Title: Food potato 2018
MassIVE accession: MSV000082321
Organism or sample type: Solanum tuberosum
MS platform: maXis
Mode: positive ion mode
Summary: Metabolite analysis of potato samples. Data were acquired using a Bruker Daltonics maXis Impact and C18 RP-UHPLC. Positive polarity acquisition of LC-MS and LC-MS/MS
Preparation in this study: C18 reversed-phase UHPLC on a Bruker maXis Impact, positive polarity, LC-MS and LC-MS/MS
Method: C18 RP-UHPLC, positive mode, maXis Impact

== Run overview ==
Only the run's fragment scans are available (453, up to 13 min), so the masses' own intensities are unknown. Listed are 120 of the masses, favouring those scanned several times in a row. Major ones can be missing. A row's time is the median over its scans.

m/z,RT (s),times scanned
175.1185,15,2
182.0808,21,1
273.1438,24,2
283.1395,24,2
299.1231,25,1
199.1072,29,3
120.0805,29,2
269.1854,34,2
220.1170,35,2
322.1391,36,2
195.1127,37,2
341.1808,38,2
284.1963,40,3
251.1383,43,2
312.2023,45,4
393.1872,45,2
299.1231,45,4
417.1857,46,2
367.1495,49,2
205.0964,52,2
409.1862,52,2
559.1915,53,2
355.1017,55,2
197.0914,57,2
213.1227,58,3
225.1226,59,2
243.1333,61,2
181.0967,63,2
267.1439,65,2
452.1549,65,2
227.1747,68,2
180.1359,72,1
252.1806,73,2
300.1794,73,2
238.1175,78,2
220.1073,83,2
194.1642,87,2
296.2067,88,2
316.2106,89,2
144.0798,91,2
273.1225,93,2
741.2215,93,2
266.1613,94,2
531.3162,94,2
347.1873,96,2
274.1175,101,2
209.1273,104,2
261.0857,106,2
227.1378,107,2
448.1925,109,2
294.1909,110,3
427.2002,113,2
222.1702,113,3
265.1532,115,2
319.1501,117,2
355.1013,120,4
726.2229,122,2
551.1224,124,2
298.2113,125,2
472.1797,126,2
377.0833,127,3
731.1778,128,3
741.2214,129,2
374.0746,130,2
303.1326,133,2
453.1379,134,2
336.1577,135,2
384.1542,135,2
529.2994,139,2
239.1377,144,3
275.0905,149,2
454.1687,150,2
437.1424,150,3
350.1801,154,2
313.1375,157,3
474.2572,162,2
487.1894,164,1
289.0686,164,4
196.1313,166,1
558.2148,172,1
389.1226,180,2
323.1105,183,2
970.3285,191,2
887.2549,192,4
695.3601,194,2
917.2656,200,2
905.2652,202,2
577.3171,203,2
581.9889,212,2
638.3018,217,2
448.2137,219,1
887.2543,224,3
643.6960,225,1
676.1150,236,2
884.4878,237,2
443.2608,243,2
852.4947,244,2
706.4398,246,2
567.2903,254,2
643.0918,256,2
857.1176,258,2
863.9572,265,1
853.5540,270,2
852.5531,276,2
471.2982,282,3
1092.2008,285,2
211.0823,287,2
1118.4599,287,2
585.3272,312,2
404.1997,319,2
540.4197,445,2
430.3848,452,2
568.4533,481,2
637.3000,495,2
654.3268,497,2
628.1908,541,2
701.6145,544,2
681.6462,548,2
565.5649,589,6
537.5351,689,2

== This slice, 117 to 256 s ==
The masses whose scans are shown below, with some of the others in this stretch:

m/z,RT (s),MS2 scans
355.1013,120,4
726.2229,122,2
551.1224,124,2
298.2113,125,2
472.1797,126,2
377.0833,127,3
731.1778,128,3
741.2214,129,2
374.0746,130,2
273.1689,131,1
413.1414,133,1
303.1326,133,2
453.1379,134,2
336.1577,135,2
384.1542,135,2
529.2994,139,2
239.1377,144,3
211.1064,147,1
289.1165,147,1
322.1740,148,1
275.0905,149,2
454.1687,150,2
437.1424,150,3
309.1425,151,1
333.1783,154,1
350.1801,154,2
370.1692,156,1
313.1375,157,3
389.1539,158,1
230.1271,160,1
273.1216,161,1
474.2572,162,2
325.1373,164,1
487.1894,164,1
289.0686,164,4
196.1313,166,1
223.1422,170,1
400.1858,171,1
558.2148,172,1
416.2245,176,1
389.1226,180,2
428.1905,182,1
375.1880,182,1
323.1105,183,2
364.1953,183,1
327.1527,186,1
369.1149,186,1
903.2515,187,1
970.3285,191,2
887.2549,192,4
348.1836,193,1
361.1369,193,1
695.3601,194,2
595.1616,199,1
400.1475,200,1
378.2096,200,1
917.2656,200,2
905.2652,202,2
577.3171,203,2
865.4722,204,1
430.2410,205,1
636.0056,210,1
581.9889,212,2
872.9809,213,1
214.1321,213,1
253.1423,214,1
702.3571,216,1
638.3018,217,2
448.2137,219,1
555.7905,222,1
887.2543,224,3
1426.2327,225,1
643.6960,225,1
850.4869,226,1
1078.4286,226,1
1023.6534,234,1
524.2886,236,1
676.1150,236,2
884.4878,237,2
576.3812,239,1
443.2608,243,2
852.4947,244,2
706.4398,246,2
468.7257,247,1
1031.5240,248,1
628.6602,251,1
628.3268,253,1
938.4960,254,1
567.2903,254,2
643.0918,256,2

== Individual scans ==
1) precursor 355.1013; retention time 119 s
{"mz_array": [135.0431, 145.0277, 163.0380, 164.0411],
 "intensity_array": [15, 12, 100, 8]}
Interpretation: [M+H]+, C16H18O9, O=C(C=Cc1ccc(O)c(O)c1)OC1CC(O)(C(=O)O)CC(O)C1O, Chlorogenic Acid [level 2] The spectrum does not separate it from Cryptochlorogenic acid (O=C(C=Cc1ccc(O)c(O)c1)OC1C(O)CC(O)(C(=O)O)CC1O). (Organic oxygen compounds / Organooxygen compounds).
Assigned peaks: m/z 135.0431 C8H7O2+; m/z 145.0277 C9H5O2+; m/z 163.0380 C9H7O3+

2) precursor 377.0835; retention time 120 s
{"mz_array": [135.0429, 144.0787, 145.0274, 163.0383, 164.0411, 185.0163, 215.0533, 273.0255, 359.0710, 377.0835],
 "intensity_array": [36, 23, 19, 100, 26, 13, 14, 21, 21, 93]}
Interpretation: Tentatively Chlorogenic Acid, O=C(C=Cc1ccc(O)c(O)c1)OC1CC(O)(C(=O)O)CC(O)C1O (C16H18O9, [M+Na]+).
Chance of each structure for C16H18O9 [M+Na]+: 0.54 Chlorogenic Acid, O=C(C=Cc1ccc(O)c(O)c1)OC1CC(O)(C(=O)O)CC(O)C1O; 0.13 Cryptochlorogenic acid, O=C(C=Cc1ccc(O)c(O)c1)OC1C(O)CC(O)(C(=O)O)CC1O; 0.05 1-Caffeoylquinic acid, O=C(C=Cc1ccc(O)c(O)c1)OC1(C(=O)O)CC(O)C(O)C(O)C1; 0.28 other
Assigned peaks: m/z 135.0429 C8H7O2+; m/z 145.0274 C9H5O2+; m/z 163.0383 C9H7O3+; m/z 359.0710 C16H16NaO8+ (H2O lost); m/z 377.0835 precursor

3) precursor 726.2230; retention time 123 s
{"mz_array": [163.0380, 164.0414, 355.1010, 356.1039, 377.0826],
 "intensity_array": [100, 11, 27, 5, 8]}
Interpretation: Comes out with scan 1, and together they fit one molecule, C16H18O9, as [M+H]+ there and [2M+NH4]+ here. [2M+NH4]+ of C16H18O9; probably Chlorogenic Acid, O=C(C=Cc1ccc(O)c(O)c1)OC1CC(O)(C(=O)O)CC(O)C1O or a near isomer. Another ion of the same compound would help confirm this.
Assigned peaks: m/z 163.0380 C9H7O3+; m/z 355.1010 C16H19O9+

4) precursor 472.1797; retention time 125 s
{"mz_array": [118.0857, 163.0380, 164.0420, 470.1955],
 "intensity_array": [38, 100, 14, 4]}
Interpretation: C21H30NO11+; most likely C21H29NO11 as [M+H]+. No structure assigned.
Assigned peaks: m/z 118.0857 C5H12NO2+; m/z 163.0380 C9H7O3+

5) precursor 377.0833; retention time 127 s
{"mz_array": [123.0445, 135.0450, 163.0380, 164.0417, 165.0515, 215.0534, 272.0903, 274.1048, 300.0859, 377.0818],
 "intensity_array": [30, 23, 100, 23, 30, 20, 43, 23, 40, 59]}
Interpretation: [M+Na]+ of C16H18O9; probably Chlorogenic Acid, O=C(C=Cc1ccc(O)c(O)c1)OC1CC(O)(C(=O)O)CC(O)C1O or a near isomer.
Chance of each structure for C16H18O9 [M+Na]+: 0.28 Chlorogenic Acid, O=C(C=Cc1ccc(O)c(O)c1)OC1CC(O)(C(=O)O)CC(O)C1O; 0.10 Cryptochlorogenic acid, O=C(C=Cc1ccc(O)c(O)c1)OC1C(O)CC(O)(C(=O)O)CC1O; 0.06 1-Caffeoylquinic acid, O=C(C=Cc1ccc(O)c(O)c1)OC1(C(=O)O)CC(O)C(O)C(O)C1; 0.05 O=C(C=Cc1ccc(O)c(O)c1)OC1CC(O)CC(O)(C(=O)O)C1O; 0.04 3-O-caffeoyl-2-(2-propyl)-2-hydroxybutanedioic acid, CC(C)C(O)(C(=O)O)C(OC(=O)C=Cc1ccc(O)c(O)c1)C(=O)O; 0.47 other
Assigned peaks: m/z 123.0445 C7H7O2+; m/z 163.0380 C9H7O3+; m/z 165.0515 C7H10NaO3+; m/z 377.0818 precursor

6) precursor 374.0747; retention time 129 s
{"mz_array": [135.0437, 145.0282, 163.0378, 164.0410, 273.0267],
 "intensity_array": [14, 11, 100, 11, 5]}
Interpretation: Formula candidates: C13H17N3O8P+, score 0.21; C14H17ClN3O7+, score 0.10.

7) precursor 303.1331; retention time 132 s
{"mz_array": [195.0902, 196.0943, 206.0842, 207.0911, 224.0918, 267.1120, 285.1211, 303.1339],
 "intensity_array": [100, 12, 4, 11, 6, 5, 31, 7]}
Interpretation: Tentatively Aspergillspin B, OCC(O)C(O)CC(O)c1nccc2c1[nH]c1ccccc12 (C16H18N2O4, [M+H]+). Class: Harmala alkaloids.
Chance of each structure for C16H18N2O4 [M+H]+: 0.63 Aspergillspin B, OCC(O)C(O)CC(O)c1nccc2c1[nH]c1ccccc12; 0.37 other
Assigned peaks: m/z 195.0902 C13H11N2+; m/z 207.0911 C14H11N2+; m/z 224.0918 C11H14NO4+ (C5H5N lost); m/z 267.1120 C16H15N2O2+ (2 H2O lost); m/z 285.1211 C16H17N2O3+ (H2O lost); m/z 303.1339 precursor

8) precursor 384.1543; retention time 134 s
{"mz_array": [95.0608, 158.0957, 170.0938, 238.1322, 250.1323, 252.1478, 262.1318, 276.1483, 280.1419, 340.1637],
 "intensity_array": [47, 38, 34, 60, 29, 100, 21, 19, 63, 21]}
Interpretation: Probably not a sample metabolite as such: calcium adduct ion, CaC16H28N2O6+.

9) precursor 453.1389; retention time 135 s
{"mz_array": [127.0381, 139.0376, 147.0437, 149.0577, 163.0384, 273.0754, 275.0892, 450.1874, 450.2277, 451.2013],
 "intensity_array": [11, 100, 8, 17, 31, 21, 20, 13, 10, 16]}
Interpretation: C21H25O11+; most likely C21H24O11 as [M+H]+. No structure assigned. Class: Flavonoids.
Assigned peaks: m/z 127.0381 C6H7O3+; m/z 139.0376 C7H7O3+; m/z 147.0437 C9H7O2+; m/z 163.0384 C9H7O3+; m/z 273.0754 C15H13O5+; m/z 275.0892 C15H15O5+

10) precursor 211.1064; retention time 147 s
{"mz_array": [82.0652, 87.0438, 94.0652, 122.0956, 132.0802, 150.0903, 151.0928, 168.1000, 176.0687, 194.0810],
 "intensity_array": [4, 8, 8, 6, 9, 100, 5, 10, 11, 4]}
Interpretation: C10H15N2O3+; most likely C10H14N2O3 as [M+H]+. No structure assigned.
Assigned peaks: m/z 82.0652 C5H8N+; m/z 87.0438 C4H7O2+; m/z 94.0652 C6H8N+; m/z 122.0956 C8H12N+ (C2H3NO3 lost); m/z 132.0802 C9H10N+ (CH5NO3 lost); m/z 150.0903 C9H12NO+ (CH3NO2 lost); m/z 168.1000 C9H14NO2+ (HNCO lost); m/z 176.0687 C10H10NO2+ (H2O + NH3 lost); m/z 194.0810 C10H12NO3+ (NH3 lost)

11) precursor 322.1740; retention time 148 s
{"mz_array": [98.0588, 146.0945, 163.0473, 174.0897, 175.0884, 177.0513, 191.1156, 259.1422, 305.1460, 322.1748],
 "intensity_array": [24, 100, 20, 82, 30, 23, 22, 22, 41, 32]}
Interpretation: C16H24N3O4+; most likely C16H23N3O4 as [M+H]+. No structure assigned.
Assigned peaks: m/z 98.0588 C5H8NO+; m/z 146.0945 C10H12N+; m/z 174.0897 C11H12NO+; m/z 191.1156 C11H15N2O+; m/z 259.1422 C15H19N2O2+ (CH5NO2 lost); m/z 305.1460 C16H21N2O4+ (NH3 lost); m/z 322.1748 precursor

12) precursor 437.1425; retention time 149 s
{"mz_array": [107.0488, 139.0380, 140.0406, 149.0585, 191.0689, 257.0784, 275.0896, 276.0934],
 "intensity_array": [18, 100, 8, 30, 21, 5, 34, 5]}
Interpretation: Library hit: OCC1OC(Oc2cc(O)c3c(c2)OC(c2ccc(O)cc2)C(O)C3)C(O)C(O)C1O; C21H24O10; [M+H]+. Isomers are not excluded. Belongs to Flavonoids.
Assigned peaks: m/z 107.0488 C7H7O+; m/z 139.0380 C7H7O3+; m/z 149.0585 C9H9O2+; m/z 191.0689 C11H11O3+; m/z 257.0784 C15H13O4+; m/z 275.0896 C15H15O5+

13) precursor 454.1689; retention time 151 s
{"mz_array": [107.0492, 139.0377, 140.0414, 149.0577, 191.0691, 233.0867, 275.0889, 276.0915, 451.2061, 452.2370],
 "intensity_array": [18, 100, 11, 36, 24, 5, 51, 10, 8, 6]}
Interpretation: Comes out with scan 12, and together they fit one molecule, C21H24O10, as [M+H]+ there and [M+NH4]+ here. [M+NH4]+ of C21H24O10; probably OCC1OC(Oc2cc(O)c3c(c2)OC(c2ccc(O)cc2)C(O)C3)C(O)C(O)C1O or a near isomer. Class: Flavonoids.
Chance of each structure for C21H24O10 [M+NH4]+: 0.23 OCC1OC(Oc2cc(O)c3c(c2)OC(c2ccc(O)cc2)C(O)C3)C(O)C(O)C1O; 0.04 O=C(Cc1ccc(O)cc1)Cc1c(O)cc(O)cc1OC1OC(CO)C(O)C(O)C1O; 0.73 other
Assigned peaks: m/z 107.0492 C7H7O+; m/z 139.0377 C7H7O3+; m/z 149.0577 C9H9O2+; m/z 191.0691 C11H11O3+; m/z 275.0889 C15H15O5+

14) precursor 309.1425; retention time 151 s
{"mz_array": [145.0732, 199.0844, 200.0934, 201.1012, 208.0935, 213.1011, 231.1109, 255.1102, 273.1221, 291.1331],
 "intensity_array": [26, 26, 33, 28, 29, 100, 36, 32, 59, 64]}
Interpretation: C15H21N2O5+; most likely C15H20N2O5 as [M+H]+. No structure assigned. This scan alone may not settle the call.
Assigned peaks: m/z 199.0844 C12H11N2O+; m/z 201.1012 C12H13N2O+; m/z 213.1011 C13H13N2O+; m/z 231.1109 C13H15N2O2+ (C2H6O3 lost); m/z 255.1102 C15H15N2O2+ (3 H2O lost); m/z 273.1221 C15H17N2O3+ (2 H2O lost); m/z 291.1331 C15H19N2O4+ (H2O lost)

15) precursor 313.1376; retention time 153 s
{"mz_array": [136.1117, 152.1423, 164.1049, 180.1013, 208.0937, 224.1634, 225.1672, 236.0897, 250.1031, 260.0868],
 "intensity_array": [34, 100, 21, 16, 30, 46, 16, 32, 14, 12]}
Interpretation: Tentative composition C14H21N2O6+. This scan alone may not settle the call.
Assigned peaks: m/z 136.1117 C9H14N+; m/z 152.1423 C10H18N+; m/z 180.1013 C10H14NO2+; m/z 236.0897 C12H14NO4+ (C2H7NO2 lost)

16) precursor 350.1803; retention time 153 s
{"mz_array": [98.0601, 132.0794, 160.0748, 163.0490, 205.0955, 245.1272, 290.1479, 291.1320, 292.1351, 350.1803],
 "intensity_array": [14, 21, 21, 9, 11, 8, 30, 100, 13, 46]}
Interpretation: C16H24N5O4+; most likely C16H23N5O4 as [M+H]+. No structure assigned.
Assigned peaks: m/z 98.0601 C5H8NO+; m/z 132.0794 C9H10N+; m/z 160.0748 C10H10NO+; m/z 163.0490 C8H7N2O2+; m/z 205.0955 C11H13N2O2+; m/z 245.1272 C14H17N2O2+; m/z 290.1479 C15H20N3O3+ (CH4N2O lost); m/z 291.1320 C15H19N2O4+ (CH5N3 lost); m/z 350.1803 precursor

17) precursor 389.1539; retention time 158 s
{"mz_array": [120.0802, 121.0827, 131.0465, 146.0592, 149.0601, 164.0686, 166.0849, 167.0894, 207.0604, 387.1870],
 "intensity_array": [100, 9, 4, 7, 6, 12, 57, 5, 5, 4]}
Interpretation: [M+NH4]+ of C16H21NO9; a weak lead is O=C(NC(Cc1ccccc1)C(=O)O)OC1OC(CO)C(O)C(O)C1O or something close to it. Class: Carboxylic acids and derivatives.
Assigned peaks: m/z 120.0802 C8H10N+; m/z 146.0592 C9H8NO+; m/z 149.0601 C9H9O2+; m/z 164.0686 C9H10NO2+; m/z 166.0849 C9H12NO2+; m/z 207.0604 C6H11N2O6+

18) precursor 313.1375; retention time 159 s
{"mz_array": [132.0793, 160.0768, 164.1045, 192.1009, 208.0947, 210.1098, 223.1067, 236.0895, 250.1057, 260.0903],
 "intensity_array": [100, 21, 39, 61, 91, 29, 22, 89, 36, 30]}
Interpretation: Tentative composition C14H21N2O6+.
Assigned peaks: m/z 132.0793 C9H10N+; m/z 192.1009 C11H14NO2+; m/z 208.0947 C11H14NO3+; m/z 210.1098 C11H16NO3+; m/z 223.1067 C11H15N2O3+ (C3H6O3 lost); m/z 236.0895 C12H14NO4+ (C2H7NO2 lost); m/z 250.1057 C13H16NO4+ (CH5NO2 lost); m/z 260.0903 C14H14NO4+ (2 H2O + NH3 lost)

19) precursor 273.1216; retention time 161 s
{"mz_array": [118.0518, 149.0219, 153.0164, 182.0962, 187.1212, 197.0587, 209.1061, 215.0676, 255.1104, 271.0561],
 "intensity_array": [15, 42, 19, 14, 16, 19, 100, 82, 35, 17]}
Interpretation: Tentative composition C15H17N2O3+.
Assigned peaks: m/z 149.0219 C8H5O3+; m/z 182.0962 C13H12N+ (C2H5NO3 lost); m/z 187.1212 C12H15N2+ (C3H2O3 lost); m/z 197.0587 C13H9O2+ (C2H8N2O lost); m/z 209.1061 C14H13N2+ (CH2O2 + H2O lost); m/z 215.0676 C13H11O3+ (C2H6N2 lost); m/z 255.1104 C15H15N2O2+ (H2O lost)

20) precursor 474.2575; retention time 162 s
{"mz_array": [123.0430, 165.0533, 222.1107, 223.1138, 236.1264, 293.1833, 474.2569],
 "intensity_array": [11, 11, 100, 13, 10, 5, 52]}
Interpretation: [M+H]+ of C25H35N3O6, probably Di-dihydrocaffeoyl spermidine, O=C(CCc1ccc(O)c(O)c1)NCCCCNCCCNC(=O)CCc1ccc(O)c(O)c1. Class: Phenols.
Chance of each structure for C25H35N3O6 [M+H]+: 0.81 Di-dihydrocaffeoyl spermidine, O=C(CCc1ccc(O)c(O)c1)NCCCCNCCCNC(=O)CCc1ccc(O)c(O)c1; 0.06 NCCCCN(CCCNC(=O)CCc1ccc(O)c(O)c1)C(=O)CCc1ccc(O)c(O)c1; 0.03 NCCCNCCCCN(C(=O)CCc1ccc(O)c(O)c1)C(=O)CCc1ccc(O)c(O)c1; 0.03 NCCCN(CCCCNC(=O)CCc1ccc(O)c(O)c1)C(=O)CCc1ccc(O)c(O)c1; 0.07 other
Assigned peaks: m/z 123.0430 C7H7O2+; m/z 165.0533 C9H9O3+; m/z 222.1107 C12H16NO3+; m/z 236.1264 C13H18NO3+; m/z 293.1833 C16H25N2O3+; m/z 474.2569 precursor

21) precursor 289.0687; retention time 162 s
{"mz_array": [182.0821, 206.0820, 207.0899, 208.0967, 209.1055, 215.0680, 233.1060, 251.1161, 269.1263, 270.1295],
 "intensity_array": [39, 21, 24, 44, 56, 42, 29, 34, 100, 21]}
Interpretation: Ion formula C15H13O6+; adduct and structure open. Much of the strong signal is not assigned to this ion.

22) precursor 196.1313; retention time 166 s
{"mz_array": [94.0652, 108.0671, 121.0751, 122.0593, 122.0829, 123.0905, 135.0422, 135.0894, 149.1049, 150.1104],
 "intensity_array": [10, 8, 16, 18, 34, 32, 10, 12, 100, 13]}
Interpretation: Ion formula C11H18NO2+; adduct and structure open. This scan alone may not settle the call. Much of the strong signal is not assigned to this ion.

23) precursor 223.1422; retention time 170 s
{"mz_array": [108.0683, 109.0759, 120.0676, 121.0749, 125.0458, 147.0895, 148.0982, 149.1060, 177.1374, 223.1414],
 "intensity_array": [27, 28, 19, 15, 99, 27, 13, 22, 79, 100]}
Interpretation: Ion formula C12H19N2O2+; adduct and structure open. Class: Carboxylic acids and derivatives.
Assigned peaks: m/z 109.0759 C6H9N2+; m/z 121.0749 C7H9N2+; m/z 149.1060 C9H13N2+ (C3H6O2 lost); m/z 177.1374 C11H17N2+ (CH2O2 lost); m/z 223.1414 precursor

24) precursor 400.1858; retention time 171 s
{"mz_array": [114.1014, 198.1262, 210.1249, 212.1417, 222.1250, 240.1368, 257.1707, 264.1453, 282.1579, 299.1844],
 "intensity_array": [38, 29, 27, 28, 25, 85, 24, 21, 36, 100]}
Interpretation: Formula candidates: C21H26N3O5+, score 0.61. Top candidate: [M+H]+ of C21H25N3O5. Assuming C21H26N3O5+: assigned product ions: 282.1579 C17H20N3O+, 240.1368 C16H18NO+, 222.1250 C16H16N+, 212.1417 C15H18N+, 198.1262 C14H16N+, 114.1014 C5H12N3+.

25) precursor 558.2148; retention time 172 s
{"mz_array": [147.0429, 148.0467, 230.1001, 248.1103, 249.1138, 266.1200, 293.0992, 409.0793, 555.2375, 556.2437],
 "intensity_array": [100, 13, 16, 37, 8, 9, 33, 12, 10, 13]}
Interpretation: C25H36NO13+; most likely C25H35NO13 as [M+H]+. No structure assigned.
Assigned peaks: m/z 147.0429 C9H7O2+; m/z 230.1001 C10H16NO5+; m/z 248.1103 C10H18NO6+; m/z 293.0992 C15H17O6+

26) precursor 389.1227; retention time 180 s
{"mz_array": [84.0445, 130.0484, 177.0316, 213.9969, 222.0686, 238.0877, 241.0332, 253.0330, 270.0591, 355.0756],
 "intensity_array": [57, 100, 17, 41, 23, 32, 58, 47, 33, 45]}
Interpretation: Small ions: 84.0445 C4H6NO+.

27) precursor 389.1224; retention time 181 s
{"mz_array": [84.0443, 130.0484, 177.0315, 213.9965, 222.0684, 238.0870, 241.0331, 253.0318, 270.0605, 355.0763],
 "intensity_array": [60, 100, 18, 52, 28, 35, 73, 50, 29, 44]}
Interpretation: Small ions: 84.0443 C4H6NO+.

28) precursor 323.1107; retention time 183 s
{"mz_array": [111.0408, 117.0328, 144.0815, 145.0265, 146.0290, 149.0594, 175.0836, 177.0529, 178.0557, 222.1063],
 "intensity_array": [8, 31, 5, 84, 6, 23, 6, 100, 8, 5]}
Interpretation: C16H19O7+; most likely C16H18O7 as [M+H]+. No structure assigned. This scan alone may not settle the call.
Assigned peaks: m/z 117.0328 C8H5O+; m/z 145.0265 C9H5O2+; m/z 149.0594 C9H9O2+; m/z 177.0529 C10H9O3+

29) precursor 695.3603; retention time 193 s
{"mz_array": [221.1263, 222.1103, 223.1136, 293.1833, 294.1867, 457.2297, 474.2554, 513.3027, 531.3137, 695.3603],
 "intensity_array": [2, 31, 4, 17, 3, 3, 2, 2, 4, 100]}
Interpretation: C37H51N4O9+; most likely C37H50N4O9 as [M+H]+. No structure assigned. Class: Phenols.
Chance of each structure for C37H50N4O9 [M+H]+: 0.19 NCCCN(CCCCN(CCCNC(=O)CCc1ccc(O)c(O)c1)C(=O)CCc1ccc(O)c(O)c1)C(=O)CCc1ccc(O)c(O)c1; 0.19 O=C(CCc1ccc(O)c(O)c1)NCCCNCCCCN(CCCNC(=O)CCc1ccc(O)c(O)c1)C(=O)CCc1ccc(O)c(O)c1 (in silico); 0.62 other
Assigned peaks: m/z 221.1263 C12H17N2O2+; m/z 293.1833 C16H25N2O3+; m/z 695.3603 precursor

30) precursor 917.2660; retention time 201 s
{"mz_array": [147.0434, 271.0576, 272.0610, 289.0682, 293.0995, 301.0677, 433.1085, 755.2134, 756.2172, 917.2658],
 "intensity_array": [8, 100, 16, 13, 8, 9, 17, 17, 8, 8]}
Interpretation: C43H49O22+; most likely C43H49O22 as [M]+. No structure assigned. Class: Flavonoids.
Chance of each structure for C43H49O22 [M]+: 0.27 Pelargonidin 3-(4'''-feruloylrutinoside)-5-glucoside, COc1cc(C=CC(=O)OC2C(C)OC(OCC3OC(Oc4cc5c(OC6OC(CO)C(O)C(O)C6O)cc(O)cc5[o+]c4-c4ccc(O)cc4)C(O)C(O)C3O)C(O)C2O)ccc1O; 0.73 other
Assigned peaks: m/z 147.0434 C9H7O2+; m/z 271.0576 C15H11O5+; m/z 289.0682 C15H13O6+; m/z 293.0995 C15H17O6+; m/z 301.0677 C16H13O6+; m/z 755.2134 C37H39O17+; m/z 917.2658 precursor

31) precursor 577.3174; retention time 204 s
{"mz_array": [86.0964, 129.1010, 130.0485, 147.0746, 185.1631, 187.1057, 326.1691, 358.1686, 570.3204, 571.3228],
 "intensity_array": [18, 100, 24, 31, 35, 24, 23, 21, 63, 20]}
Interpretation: Small ions: 147.0746 C5H11N2O3+, 86.0964 C5H12N+.

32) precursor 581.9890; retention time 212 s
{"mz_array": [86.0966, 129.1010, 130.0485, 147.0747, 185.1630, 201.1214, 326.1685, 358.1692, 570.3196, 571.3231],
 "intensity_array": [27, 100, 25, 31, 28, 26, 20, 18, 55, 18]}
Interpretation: Small ions: 147.0747 C5H11N2O3+, 86.0966 C5H12N+.

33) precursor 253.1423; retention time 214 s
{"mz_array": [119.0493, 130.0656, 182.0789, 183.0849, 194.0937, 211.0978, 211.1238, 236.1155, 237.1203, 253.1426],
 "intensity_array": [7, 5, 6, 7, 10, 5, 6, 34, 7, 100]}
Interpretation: Formula candidates: C15H17N4+, score 0.38. Losses from the precursor: NH3 to 236.1155. Small ions: 130.0656 C9H8N+.

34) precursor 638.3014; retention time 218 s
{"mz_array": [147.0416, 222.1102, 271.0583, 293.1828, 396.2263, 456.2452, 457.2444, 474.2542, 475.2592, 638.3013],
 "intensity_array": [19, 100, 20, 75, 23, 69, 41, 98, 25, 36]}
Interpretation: Tentatively O=C(CCc1ccc(O)c(O)c1)NCCCCN(CCCNC(=O)CCc1ccc(O)c(O)c1)C(=O)CCc1ccc(O)c(O)c1 (C34H43N3O9, [M+H]+). Class: Phenols.
Chance of each structure for C34H43N3O9 [M+H]+: 0.56 O=C(CCc1ccc(O)c(O)c1)NCCCCN(CCCNC(=O)CCc1ccc(O)c(O)c1)C(=O)CCc1ccc(O)c(O)c1; 0.44 other
Assigned peaks: m/z 222.1102 C12H16NO3+; m/z 271.0583 C15H11O5+; m/z 293.1828 C16H25N2O3+; m/z 396.2263 C23H30N3O3+; m/z 456.2452 C25H34N3O5+; m/z 638.3013 precursor

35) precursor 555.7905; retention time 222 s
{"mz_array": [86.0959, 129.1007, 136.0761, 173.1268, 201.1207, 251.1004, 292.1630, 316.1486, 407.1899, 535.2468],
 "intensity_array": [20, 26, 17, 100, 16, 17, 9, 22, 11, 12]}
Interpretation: Small ions: 136.0761 C8H10NO+, 86.0959 C5H12N+.

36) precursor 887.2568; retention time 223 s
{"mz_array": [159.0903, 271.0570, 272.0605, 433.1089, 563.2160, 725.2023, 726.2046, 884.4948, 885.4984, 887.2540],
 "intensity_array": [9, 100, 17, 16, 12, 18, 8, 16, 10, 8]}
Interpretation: C42H47O21+; most likely C42H47O21 as [M]+. No structure assigned.
Chance of each structure for C42H47O21 [M]+: 0.46 Pelargonidin 3-(4'''-p-coumarylrutinoside)-5-glucoside, CC1OC(OCC2OC(Oc3cc4c(OC5OC(CO)C(O)C(O)C5O)cc(O)cc4[o+]c3-c3ccc(O)cc3)C(O)C(O)C2O)C(O)C(O)C1OC(=O)C=Cc1ccc(O)cc1; 0.54 other
Assigned peaks: m/z 271.0570 C15H11O5+; m/z 433.1089 C21H21O10+; m/z 725.2023 C36H37O16+; m/z 887.2540 precursor

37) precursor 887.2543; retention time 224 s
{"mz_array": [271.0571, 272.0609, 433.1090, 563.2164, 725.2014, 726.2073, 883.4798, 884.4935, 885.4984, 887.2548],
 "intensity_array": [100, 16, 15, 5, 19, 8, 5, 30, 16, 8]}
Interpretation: [M]+ of C42H47O21; a weak lead is Pelargonidin 3-(4'''-p-coumarylrutinoside)-5-glucoside, CC1OC(OCC2OC(Oc3cc4c(OC5OC(CO)C(O)C(O)C5O)cc(O)cc4[o+]c3-c3ccc(O)cc3)C(O)C(O)C2O)C(O)C(O)C1OC(=O)C=Cc1ccc(O)cc1 or something close to it.
Chance of each structure for C42H47O21 [M]+: 0.20 Pelargonidin 3-(4'''-p-coumarylrutinoside)-5-glucoside, CC1OC(OCC2OC(Oc3cc4c(OC5OC(CO)C(O)C(O)C5O)cc(O)cc4[o+]c3-c3ccc(O)cc3)C(O)C(O)C2O)C(O)C(O)C1OC(=O)C=Cc1ccc(O)cc1; 0.80 other
Assigned peaks: m/z 271.0571 C15H11O5+; m/z 433.1090 C21H21O10+; m/z 725.2014 C36H37O16+; m/z 887.2548 precursor

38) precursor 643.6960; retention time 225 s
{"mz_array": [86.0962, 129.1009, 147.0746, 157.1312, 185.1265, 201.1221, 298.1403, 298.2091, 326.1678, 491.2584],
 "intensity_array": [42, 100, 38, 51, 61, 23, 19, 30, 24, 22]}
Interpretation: Small ions: 147.0746 C5H11N2O3+, 86.0962 C5H12N+.

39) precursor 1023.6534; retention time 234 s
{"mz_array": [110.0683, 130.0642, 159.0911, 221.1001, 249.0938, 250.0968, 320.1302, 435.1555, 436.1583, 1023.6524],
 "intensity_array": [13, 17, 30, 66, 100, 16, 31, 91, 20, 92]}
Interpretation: Small ions: 130.0642 C9H8N+.

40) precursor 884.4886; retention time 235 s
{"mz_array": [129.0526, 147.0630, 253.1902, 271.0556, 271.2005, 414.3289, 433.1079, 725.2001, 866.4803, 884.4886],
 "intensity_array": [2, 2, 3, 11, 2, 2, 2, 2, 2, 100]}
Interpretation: Losses from the precursor: H2O to 866.4803.

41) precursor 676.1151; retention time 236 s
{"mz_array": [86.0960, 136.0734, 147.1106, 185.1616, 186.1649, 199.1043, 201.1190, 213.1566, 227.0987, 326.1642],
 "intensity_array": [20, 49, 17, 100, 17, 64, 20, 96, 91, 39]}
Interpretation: Small ions: 86.0960 C5H12N+.

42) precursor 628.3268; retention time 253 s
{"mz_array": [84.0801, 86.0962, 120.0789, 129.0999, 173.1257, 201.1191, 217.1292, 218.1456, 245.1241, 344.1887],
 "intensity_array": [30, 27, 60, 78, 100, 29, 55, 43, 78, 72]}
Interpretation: Small ions: 86.0962 C5H12N+, 84.0801 C5H10N+.

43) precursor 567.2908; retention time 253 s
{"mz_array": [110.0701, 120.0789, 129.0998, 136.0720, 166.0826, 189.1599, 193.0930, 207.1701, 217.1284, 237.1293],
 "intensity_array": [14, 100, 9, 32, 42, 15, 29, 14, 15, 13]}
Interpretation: Unknown.

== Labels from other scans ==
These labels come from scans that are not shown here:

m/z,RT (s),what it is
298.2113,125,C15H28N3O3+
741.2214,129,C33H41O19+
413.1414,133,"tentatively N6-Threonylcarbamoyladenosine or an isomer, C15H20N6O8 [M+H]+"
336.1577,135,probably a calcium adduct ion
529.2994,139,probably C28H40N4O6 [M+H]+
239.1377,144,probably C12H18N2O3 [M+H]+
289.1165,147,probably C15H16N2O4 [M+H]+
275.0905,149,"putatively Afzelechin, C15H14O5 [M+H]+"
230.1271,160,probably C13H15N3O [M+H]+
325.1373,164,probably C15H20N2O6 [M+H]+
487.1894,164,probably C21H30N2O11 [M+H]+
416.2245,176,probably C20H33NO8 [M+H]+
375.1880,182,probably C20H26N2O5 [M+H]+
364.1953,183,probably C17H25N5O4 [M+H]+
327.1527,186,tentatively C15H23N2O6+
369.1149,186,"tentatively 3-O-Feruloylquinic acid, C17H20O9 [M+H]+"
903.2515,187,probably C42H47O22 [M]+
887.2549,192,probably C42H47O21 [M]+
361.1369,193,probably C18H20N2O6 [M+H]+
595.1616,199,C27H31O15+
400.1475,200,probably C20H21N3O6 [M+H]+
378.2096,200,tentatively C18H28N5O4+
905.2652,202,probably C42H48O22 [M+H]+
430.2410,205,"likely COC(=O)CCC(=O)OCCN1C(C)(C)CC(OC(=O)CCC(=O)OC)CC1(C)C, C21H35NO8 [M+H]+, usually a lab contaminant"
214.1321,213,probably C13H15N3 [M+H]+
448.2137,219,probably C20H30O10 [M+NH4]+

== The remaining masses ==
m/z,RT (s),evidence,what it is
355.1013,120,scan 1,"putatively Chlorogenic Acid or an isomer, C16H18O9 [M+H]+"
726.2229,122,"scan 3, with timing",probably [2M+NH4]+ of the molecule that gives 355.1013 (putatively Chlorogenic Acid or an isomer)
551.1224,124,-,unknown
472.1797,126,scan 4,probably C21H29NO11 [M+H]+
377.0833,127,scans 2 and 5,"likely Chlorogenic Acid or an isomer, C16H18O9 [M+Na]+"
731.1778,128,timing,probably [2M+Na]+ of the molecule that gives 377.0833 (likely Chlorogenic Acid or an isomer)
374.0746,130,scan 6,unknown
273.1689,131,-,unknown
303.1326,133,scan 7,"tentatively Aspergillspin B, C16H18N2O4 [M+H]+"
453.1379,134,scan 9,probably C21H24O11 [M+H]+
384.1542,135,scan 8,probably a calcium adduct ion
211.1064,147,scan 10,probably C10H14N2O3 [M+H]+
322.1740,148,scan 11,probably C16H23N3O4 [M+H]+
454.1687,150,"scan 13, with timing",probably [M+NH4]+ of the molecule that gives 437.1424 (C21H24O10)
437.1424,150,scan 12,"putatively OCC1OC(Oc2cc(O)c3c(c2)OC(c2ccc(O)cc2)C(O)C3)C(O)C(O)C1O or an isomer, C21H24O10 [M+H]+"
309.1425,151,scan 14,probably C15H20N2O5 [M+H]+
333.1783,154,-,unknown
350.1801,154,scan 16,probably C16H23N5O4 [M+H]+
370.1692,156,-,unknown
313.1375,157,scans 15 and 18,tentatively C14H21N2O6+
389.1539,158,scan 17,"tentatively O=C(NC(Cc1ccccc1)C(=O)O)OC1OC(CO)C(O)C(O)C1O or an isomer, C16H21NO9 [M+NH4]+"
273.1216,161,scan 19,tentatively C15H17N2O3+
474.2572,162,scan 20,"likely Di-dihydrocaffeoyl spermidine, C25H35N3O6 [M+H]+"
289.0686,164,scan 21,probably C15H13O6+ (the spectrum may be mixed)
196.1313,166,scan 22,probably C11H18NO2+ (the spectrum may be mixed)
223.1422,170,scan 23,C12H19N2O2+
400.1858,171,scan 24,unknown
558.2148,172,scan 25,probably C25H35NO13 [M+H]+
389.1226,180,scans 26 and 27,unknown
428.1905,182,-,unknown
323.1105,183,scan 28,probably C16H18O7 [M+H]+
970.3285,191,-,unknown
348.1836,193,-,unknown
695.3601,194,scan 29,probably C37H50N4O9 [M+H]+
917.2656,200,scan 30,probably C43H49O22 [M]+
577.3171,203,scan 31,unknown
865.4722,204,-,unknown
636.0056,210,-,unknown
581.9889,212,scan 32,unknown
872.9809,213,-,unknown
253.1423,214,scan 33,unknown
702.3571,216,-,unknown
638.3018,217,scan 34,"tentatively O=C(CCc1ccc(O)c(O)c1)NCCCCN(CCCNC(=O)CCc1ccc(O)c(O)c1)C(=O)CCc1ccc(O)c(O)c1, C34H43N3O9 [M+H]+"
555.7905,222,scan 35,unknown
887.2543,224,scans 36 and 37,"tentatively Pelargonidin 3-(4'''-p-coumarylrutinoside)-5-glucoside or an isomer, C42H47O21 [M]+"
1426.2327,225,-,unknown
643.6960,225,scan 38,unknown
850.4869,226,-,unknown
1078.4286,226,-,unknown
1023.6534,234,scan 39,unknown
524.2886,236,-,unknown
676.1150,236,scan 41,unknown
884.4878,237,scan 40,unknown
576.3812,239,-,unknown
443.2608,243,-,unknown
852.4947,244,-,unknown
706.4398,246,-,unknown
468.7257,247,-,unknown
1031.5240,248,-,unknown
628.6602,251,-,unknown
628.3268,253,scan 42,unknown
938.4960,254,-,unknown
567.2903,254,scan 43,unknown
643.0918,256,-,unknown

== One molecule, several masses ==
- At 120 s, 2 masses probably come from one molecule, putatively Chlorogenic Acid or an isomer (C16H18O9): 355.1013 [M+H]+ and 726.2229 [2M+NH4]+.
- At 127 s, 2 masses probably come from one molecule, likely Chlorogenic Acid or an isomer (C16H18O9): 377.0833 [M+Na]+ and 731.1778 [2M+Na]+.
- At 150 s, 2 masses probably come from one molecule, putatively OCC1OC(Oc2cc(O)c3c(c2)OC(c2ccc(O)cc2)C(O)C3)C(O)C(O)C1O or an isomer (C21H24O10): 437.1424 [M+H]+ and 454.1687 [M+NH4]+.